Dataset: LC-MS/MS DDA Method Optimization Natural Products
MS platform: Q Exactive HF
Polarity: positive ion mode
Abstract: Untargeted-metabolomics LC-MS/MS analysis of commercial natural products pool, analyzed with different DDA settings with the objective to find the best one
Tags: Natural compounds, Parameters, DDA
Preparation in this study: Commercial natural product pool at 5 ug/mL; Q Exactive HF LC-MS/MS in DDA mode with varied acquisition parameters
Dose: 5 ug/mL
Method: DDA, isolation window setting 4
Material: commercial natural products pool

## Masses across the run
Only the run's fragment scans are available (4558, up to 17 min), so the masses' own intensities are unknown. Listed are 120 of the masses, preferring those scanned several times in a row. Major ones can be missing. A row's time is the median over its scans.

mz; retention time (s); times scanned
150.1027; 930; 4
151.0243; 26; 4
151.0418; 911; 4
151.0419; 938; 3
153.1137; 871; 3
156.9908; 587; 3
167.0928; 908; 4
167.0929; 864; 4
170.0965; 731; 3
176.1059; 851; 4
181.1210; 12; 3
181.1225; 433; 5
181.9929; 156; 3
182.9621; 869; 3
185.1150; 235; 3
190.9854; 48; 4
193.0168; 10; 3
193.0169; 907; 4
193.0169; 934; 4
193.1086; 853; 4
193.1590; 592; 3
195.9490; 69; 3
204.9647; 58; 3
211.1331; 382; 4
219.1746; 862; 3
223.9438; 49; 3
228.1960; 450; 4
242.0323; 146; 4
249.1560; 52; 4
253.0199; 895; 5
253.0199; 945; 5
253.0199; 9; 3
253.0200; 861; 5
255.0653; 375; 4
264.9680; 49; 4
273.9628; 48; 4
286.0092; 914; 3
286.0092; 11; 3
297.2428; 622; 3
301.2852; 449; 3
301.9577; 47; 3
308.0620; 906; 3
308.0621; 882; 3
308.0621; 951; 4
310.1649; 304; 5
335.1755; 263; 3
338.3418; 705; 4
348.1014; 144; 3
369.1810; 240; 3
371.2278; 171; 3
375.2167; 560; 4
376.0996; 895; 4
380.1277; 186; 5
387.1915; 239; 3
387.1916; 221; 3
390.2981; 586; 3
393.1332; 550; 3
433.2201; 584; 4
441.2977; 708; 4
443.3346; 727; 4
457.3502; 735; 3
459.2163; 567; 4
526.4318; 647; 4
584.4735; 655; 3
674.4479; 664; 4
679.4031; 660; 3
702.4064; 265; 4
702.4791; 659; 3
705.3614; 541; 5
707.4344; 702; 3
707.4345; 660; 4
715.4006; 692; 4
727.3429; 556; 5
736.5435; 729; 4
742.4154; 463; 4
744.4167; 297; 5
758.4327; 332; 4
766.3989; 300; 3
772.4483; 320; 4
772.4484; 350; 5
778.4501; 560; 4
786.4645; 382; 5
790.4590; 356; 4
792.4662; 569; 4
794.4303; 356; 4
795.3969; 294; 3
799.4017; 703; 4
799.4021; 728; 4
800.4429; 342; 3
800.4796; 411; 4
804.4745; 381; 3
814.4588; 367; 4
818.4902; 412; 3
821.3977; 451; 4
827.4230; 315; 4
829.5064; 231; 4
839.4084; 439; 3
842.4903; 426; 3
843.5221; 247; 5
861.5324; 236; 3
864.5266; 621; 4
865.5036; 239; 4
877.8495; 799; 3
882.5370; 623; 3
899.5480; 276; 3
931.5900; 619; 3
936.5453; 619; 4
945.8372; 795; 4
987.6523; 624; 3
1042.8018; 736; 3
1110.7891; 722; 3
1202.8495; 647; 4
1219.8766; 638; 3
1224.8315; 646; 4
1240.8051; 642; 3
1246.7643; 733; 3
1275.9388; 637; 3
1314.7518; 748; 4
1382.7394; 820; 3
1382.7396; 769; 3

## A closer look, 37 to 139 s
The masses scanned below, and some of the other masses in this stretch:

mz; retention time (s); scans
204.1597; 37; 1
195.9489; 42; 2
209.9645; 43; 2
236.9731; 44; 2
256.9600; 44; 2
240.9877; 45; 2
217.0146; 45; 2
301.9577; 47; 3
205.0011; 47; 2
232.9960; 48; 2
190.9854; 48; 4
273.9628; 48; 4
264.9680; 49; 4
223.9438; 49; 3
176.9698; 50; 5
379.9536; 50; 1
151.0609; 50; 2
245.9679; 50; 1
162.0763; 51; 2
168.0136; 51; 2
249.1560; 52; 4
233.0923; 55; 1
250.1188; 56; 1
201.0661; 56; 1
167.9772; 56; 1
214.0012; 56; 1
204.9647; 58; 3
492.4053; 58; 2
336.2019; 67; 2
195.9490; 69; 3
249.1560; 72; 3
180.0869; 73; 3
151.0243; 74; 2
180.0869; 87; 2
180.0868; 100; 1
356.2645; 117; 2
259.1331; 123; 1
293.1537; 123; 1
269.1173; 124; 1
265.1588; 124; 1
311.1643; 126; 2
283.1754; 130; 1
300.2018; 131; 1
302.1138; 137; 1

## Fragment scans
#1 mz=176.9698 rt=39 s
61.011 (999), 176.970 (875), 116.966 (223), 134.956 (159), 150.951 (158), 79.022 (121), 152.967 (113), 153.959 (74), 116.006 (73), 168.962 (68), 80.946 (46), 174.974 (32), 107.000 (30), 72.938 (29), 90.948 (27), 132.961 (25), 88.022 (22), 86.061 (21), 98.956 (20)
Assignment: Likely inorganic or metal-containing ion.

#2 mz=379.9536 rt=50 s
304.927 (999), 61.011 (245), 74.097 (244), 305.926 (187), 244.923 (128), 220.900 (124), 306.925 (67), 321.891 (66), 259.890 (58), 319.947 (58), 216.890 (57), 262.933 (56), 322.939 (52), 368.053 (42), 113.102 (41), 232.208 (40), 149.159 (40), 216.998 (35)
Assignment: Likely inorganic or metal-containing ion.

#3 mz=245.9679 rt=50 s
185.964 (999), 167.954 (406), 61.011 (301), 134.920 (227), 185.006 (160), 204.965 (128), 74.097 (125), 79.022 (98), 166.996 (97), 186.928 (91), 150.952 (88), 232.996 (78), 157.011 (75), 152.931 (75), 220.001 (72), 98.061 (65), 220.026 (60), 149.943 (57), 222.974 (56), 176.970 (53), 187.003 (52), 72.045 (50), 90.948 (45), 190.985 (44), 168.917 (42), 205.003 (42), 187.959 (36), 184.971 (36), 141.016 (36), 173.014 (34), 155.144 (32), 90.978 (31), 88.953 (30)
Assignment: Likely inorganic or metal-containing ion.

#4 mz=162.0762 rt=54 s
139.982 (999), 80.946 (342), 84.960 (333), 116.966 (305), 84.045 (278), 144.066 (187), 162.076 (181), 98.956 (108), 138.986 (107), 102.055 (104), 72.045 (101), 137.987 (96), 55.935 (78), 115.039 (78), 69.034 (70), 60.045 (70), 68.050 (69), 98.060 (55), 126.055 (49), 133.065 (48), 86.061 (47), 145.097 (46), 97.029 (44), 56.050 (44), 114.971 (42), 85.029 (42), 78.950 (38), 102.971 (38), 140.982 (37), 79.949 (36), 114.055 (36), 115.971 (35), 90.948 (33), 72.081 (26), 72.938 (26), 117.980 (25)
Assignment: Composition C6H12NO4+; not identified further. Some main peaks are unassigned, so the spectrum may be mixed.

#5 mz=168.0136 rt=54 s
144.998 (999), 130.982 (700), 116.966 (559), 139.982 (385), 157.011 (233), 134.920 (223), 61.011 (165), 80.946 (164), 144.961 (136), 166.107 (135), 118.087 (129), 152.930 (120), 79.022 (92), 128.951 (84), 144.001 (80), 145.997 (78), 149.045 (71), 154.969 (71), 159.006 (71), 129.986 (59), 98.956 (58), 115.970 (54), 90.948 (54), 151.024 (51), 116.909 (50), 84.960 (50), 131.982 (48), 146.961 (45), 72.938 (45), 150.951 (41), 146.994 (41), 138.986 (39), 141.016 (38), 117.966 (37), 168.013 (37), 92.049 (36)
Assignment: Likely inorganic or metal-containing ion. A better scan would help confirm this.

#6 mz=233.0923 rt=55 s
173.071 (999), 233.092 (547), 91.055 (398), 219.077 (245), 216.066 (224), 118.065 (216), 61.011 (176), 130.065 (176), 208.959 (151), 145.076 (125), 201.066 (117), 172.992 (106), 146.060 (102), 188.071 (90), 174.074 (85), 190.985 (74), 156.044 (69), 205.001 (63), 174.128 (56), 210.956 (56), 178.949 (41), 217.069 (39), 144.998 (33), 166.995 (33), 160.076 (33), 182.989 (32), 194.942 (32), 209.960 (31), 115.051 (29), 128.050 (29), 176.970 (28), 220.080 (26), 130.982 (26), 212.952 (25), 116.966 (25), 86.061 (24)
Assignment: Composition C12H13N2O3+; not identified further. Class: Carboxylic acids and derivatives.
Peak assignments: 233.092: precursor | 219.077: C11H11N2O3+ (CH2 lost) | 216.066: C12H10NO3+ (NH3 lost) | 201.066: C11H9N2O2+ (CH4O lost) | 188.071: C11H10NO2+ (CH3NO lost) | 173.071: C10H9N2O+ (C2H4O2 lost) | 156.044: C10H6NO+ (C2H7NO2 lost) | 146.060: C9H8NO+ (C3H5NO2 lost) | 145.076: C9H9N2+ (C3H4O3 lost) | 130.065: C9H8N+ | 118.065: C8H8N+ | 91.055: C7H7+

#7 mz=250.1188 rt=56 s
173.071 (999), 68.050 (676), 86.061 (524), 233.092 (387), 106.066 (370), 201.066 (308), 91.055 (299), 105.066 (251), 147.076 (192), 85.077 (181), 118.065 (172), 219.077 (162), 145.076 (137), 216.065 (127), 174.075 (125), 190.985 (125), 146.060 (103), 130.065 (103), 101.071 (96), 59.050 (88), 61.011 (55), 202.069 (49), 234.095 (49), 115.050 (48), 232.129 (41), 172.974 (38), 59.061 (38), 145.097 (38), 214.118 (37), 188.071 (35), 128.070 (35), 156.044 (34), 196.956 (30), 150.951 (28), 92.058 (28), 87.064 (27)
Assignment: Ion C12H16N3O3+, likely [M+NH4]+ of C12H12N2O3; structure open.
Peak assignments: 233.092: C12H13N2O3+ (NH3 lost) | 219.077: C11H11N2O3+ (CH5N lost) | 201.066: C11H9N2O2+ | 173.071: C10H9N2O+ (C2H7NO2 lost) | 147.076: C5H11N2O3+ | 146.060: C9H8NO+ | 145.076: C9H9N2+ | 130.065: C9H8N+ | 118.065: C8H8N+ | 115.050: C4H7N2O2+ | 106.066: C7H8N+ | 105.066: C3H9N2O2+ | 101.071: C4H9N2O+ | 91.055: C7H7+ | 86.061: C4H8NO+ | 85.077: C4H9N2+ | 68.050: C4H6N+ | 59.050: C3H7O+

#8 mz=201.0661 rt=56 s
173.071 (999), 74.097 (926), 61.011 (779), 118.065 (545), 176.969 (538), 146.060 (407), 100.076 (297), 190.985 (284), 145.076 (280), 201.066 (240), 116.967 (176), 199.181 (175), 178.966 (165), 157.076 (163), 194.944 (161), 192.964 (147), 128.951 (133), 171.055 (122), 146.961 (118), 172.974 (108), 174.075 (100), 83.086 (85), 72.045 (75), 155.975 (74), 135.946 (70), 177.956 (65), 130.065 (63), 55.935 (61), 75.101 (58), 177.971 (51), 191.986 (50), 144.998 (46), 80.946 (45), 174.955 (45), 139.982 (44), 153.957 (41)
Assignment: Composition C11H9N2O2+; not identified further. Some main peaks are unassigned, so the spectrum may be mixed.

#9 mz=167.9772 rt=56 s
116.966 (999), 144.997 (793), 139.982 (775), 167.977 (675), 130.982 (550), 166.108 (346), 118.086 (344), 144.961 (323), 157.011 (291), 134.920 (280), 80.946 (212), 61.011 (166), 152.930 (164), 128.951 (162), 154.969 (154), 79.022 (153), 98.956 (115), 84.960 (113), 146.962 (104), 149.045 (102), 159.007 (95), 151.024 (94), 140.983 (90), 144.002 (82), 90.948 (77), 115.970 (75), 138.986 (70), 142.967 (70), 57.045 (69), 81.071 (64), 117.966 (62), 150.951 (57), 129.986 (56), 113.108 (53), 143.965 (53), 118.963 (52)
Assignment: Likely inorganic or metal-containing ion.

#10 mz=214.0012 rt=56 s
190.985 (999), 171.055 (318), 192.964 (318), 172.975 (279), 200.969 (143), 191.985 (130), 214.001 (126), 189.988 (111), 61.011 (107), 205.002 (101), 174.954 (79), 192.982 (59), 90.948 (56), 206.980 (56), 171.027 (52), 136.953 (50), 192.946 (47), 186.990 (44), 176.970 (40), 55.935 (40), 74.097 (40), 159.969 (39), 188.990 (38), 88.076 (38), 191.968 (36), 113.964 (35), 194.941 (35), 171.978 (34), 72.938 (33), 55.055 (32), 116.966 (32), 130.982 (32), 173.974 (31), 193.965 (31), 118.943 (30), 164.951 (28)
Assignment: Likely inorganic or metal-containing ion.

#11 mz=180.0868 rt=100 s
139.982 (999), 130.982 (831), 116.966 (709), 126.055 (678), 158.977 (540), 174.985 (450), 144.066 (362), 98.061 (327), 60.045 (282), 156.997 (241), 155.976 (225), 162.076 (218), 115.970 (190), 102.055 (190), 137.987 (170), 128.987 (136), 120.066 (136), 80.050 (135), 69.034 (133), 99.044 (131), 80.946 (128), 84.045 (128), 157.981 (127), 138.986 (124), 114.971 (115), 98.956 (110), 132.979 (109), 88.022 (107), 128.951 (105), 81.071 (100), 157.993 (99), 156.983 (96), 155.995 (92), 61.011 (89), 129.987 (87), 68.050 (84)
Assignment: Ion C6H14NO5+, likely [M+H]+ of C6H13NO5; structure open. Some main peaks are unassigned, so the spectrum may be mixed.

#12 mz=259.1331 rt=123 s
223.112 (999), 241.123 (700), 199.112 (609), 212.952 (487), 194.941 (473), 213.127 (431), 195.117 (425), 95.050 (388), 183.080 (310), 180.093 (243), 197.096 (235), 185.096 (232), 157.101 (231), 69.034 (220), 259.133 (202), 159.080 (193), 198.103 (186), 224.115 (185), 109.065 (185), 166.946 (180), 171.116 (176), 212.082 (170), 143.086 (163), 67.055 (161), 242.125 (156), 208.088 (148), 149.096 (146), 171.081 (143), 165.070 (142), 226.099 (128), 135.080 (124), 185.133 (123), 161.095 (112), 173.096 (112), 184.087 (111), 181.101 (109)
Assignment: Composition C16H19O3+; not identified further.
Peak assignments: 259.133: precursor | 241.123: C16H17O2+ (H2O lost) | 226.099: C15H14O2+• | 223.112: C16H15O+ (2 H2O lost) | 213.127: C15H17O+ (CH2O2 lost) | 208.088: C15H12O+• | 199.112: C14H15O+ (C2H4O2 lost) | 197.096: C14H13O+ (C2H6O2 lost) | 195.117: C15H15+ (CH2O2 + H2O lost) | 185.133: C14H17+ (C2H2O3 lost) | 185.096: C13H13O+ (C3H6O2 lost) | 183.080: C13H11O+ (C3H8O2 lost) | 181.101: C14H13+ (C2H6O3 lost) | 180.093: C14H12+• | 173.096: C12H13O+ (C4H6O2 lost) | 171.081: C12H11O+ (C4H8O2 lost) | 165.070: C13H9+ | 159.080: C11H11O+ | 157.101: C12H13+ | 149.096: C10H13O+ | 143.086: C11H11+ | 135.080: C9H11O+ | 109.065: C7H9O+ | 95.050: C6H7O+ | 69.034: C4H5O+ | 67.055: C5H7+

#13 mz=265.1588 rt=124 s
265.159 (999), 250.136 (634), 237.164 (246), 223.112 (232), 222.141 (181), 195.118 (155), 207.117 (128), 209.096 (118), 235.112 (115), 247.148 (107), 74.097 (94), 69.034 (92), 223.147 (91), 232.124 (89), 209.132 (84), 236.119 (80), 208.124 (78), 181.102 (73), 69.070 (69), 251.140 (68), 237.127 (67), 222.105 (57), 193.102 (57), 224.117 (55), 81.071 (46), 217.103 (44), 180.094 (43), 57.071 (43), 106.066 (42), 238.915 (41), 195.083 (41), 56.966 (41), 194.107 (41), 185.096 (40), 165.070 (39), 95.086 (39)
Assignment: Composition C19H21O+; not identified further.
Peak assignments: 265.159: precursor | 250.136: C18H18O+• | 247.148: C19H19+ (H2O lost) | 237.164: C18H21+ (CO lost) | 235.112: C17H15O+ (C2H6 lost) | 223.112: C16H15O+ (C3H6 lost) | 222.141: C17H18+• | 209.132: C16H17+ (C3H4O lost) | 209.096: C15H13O+ (C4H8 lost) | 208.124: C16H16+• | 207.117: C16H15+ (C3H6O lost) | 195.118: C15H15+ (C4H6O lost) | 193.102: C15H13+ (C4H8O lost) | 185.096: C13H13O+ (C6H8 lost) | 181.102: C14H13+ (C5H8O lost) | 165.070: C13H9+ | 95.086: C7H11+ | 81.071: C6H9+ | 69.070: C5H9+ | 69.034: C4H5O+ | 57.071: C4H9+

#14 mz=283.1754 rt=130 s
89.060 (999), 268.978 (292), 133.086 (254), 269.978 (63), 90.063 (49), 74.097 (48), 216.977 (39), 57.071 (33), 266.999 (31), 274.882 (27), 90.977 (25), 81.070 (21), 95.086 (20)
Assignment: Tentatively Hexaethylene glycol, OCCOCCOCCOCCOCCOCCO (C12H26O7, [M+H]+). Class: Organooxygen compounds. A better scan would help confirm this.
Peak assignments: 133.086: C6H13O3+ | 89.060: C4H9O2+
Chance of each structure for C12H26O7 [M+H]+: Hexaethylene glycol, OCCOCCOCCOCCOCCOCCO 0.67 | none of these 0.33

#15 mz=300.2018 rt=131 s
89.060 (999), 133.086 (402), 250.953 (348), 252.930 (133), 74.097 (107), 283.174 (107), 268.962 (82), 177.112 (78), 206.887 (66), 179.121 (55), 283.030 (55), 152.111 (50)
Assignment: Appears at about the same time as scan 14, and the two masses fit one molecule, C12H26O7, as [M+H]+ there and [M+NH4]+ here. The ion is then C12H30NO7+.
Peak assignments: 133.086: C6H13O3+ | 89.060: C4H9O2+

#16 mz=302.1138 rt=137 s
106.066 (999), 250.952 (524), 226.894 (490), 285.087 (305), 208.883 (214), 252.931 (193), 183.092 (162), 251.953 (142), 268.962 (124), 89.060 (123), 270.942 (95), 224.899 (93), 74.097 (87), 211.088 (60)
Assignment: Neutral losses: NH3 to 285.087. By mass alone: 106.066 C7H8N+, 89.060 C4H9O2+. No formula scored well. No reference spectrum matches.

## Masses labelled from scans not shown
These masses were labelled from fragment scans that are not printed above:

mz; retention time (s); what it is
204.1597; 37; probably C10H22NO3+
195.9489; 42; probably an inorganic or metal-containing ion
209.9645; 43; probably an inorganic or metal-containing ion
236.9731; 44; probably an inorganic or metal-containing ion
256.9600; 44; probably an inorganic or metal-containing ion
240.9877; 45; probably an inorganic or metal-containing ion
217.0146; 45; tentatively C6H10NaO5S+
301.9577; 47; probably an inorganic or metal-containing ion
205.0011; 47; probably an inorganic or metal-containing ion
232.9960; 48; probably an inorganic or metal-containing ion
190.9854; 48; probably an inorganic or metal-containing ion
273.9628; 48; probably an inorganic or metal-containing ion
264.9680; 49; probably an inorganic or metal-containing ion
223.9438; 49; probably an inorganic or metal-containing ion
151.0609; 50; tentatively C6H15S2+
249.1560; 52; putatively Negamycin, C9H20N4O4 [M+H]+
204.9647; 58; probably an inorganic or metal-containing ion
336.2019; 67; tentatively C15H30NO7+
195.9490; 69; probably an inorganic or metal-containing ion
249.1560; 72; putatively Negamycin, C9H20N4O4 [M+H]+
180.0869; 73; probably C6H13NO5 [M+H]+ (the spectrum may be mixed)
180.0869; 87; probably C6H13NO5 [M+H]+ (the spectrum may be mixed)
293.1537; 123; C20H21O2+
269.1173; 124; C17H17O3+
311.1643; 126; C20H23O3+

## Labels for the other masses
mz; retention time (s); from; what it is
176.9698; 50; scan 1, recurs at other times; probably an inorganic or metal-containing ion (perhaps background, or a peak's tail)
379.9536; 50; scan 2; probably an inorganic or metal-containing ion
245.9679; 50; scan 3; probably an inorganic or metal-containing ion
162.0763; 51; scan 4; probably C6H12NO4+ (the spectrum may be mixed)
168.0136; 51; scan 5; probably an inorganic or metal-containing ion
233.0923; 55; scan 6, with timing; probably [M+H]+ of the molecule that gives 250.1188 (C12H12N2O3)
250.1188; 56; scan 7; probably C12H12N2O3 [M+NH4]+
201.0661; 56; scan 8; probably C11H9N2O2+ (the spectrum may be mixed)
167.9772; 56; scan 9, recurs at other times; probably an inorganic or metal-containing ion (perhaps background, or a peak's tail)
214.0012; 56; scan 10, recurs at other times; probably an inorganic or metal-containing ion (perhaps background, or a peak's tail)
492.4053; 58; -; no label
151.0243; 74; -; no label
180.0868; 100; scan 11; probably C6H13NO5 [M+H]+ (the spectrum may be mixed)
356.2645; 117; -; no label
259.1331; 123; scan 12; C16H19O3+
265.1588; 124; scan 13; C19H21O+
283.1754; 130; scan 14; tentatively Hexaethylene glycol, C12H26O7 [M+H]+, usually a lab contaminant
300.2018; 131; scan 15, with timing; probably [M+NH4]+ of the molecule that gives 283.1754 (tentatively Hexaethylene glycol), usually a lab contaminant
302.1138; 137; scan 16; no label

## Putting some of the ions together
- At 56 s, 2 masses probably come from one molecule, C12H12N2O3: 250.1188 [M+NH4]+ and 233.0923 [M+H]+.
- At 130 s, 2 masses probably come from one molecule, tentatively Hexaethylene glycol (C12H26O7), usually a lab contaminant: 283.1754 [M+H]+ and 300.2018 [M+NH4]+.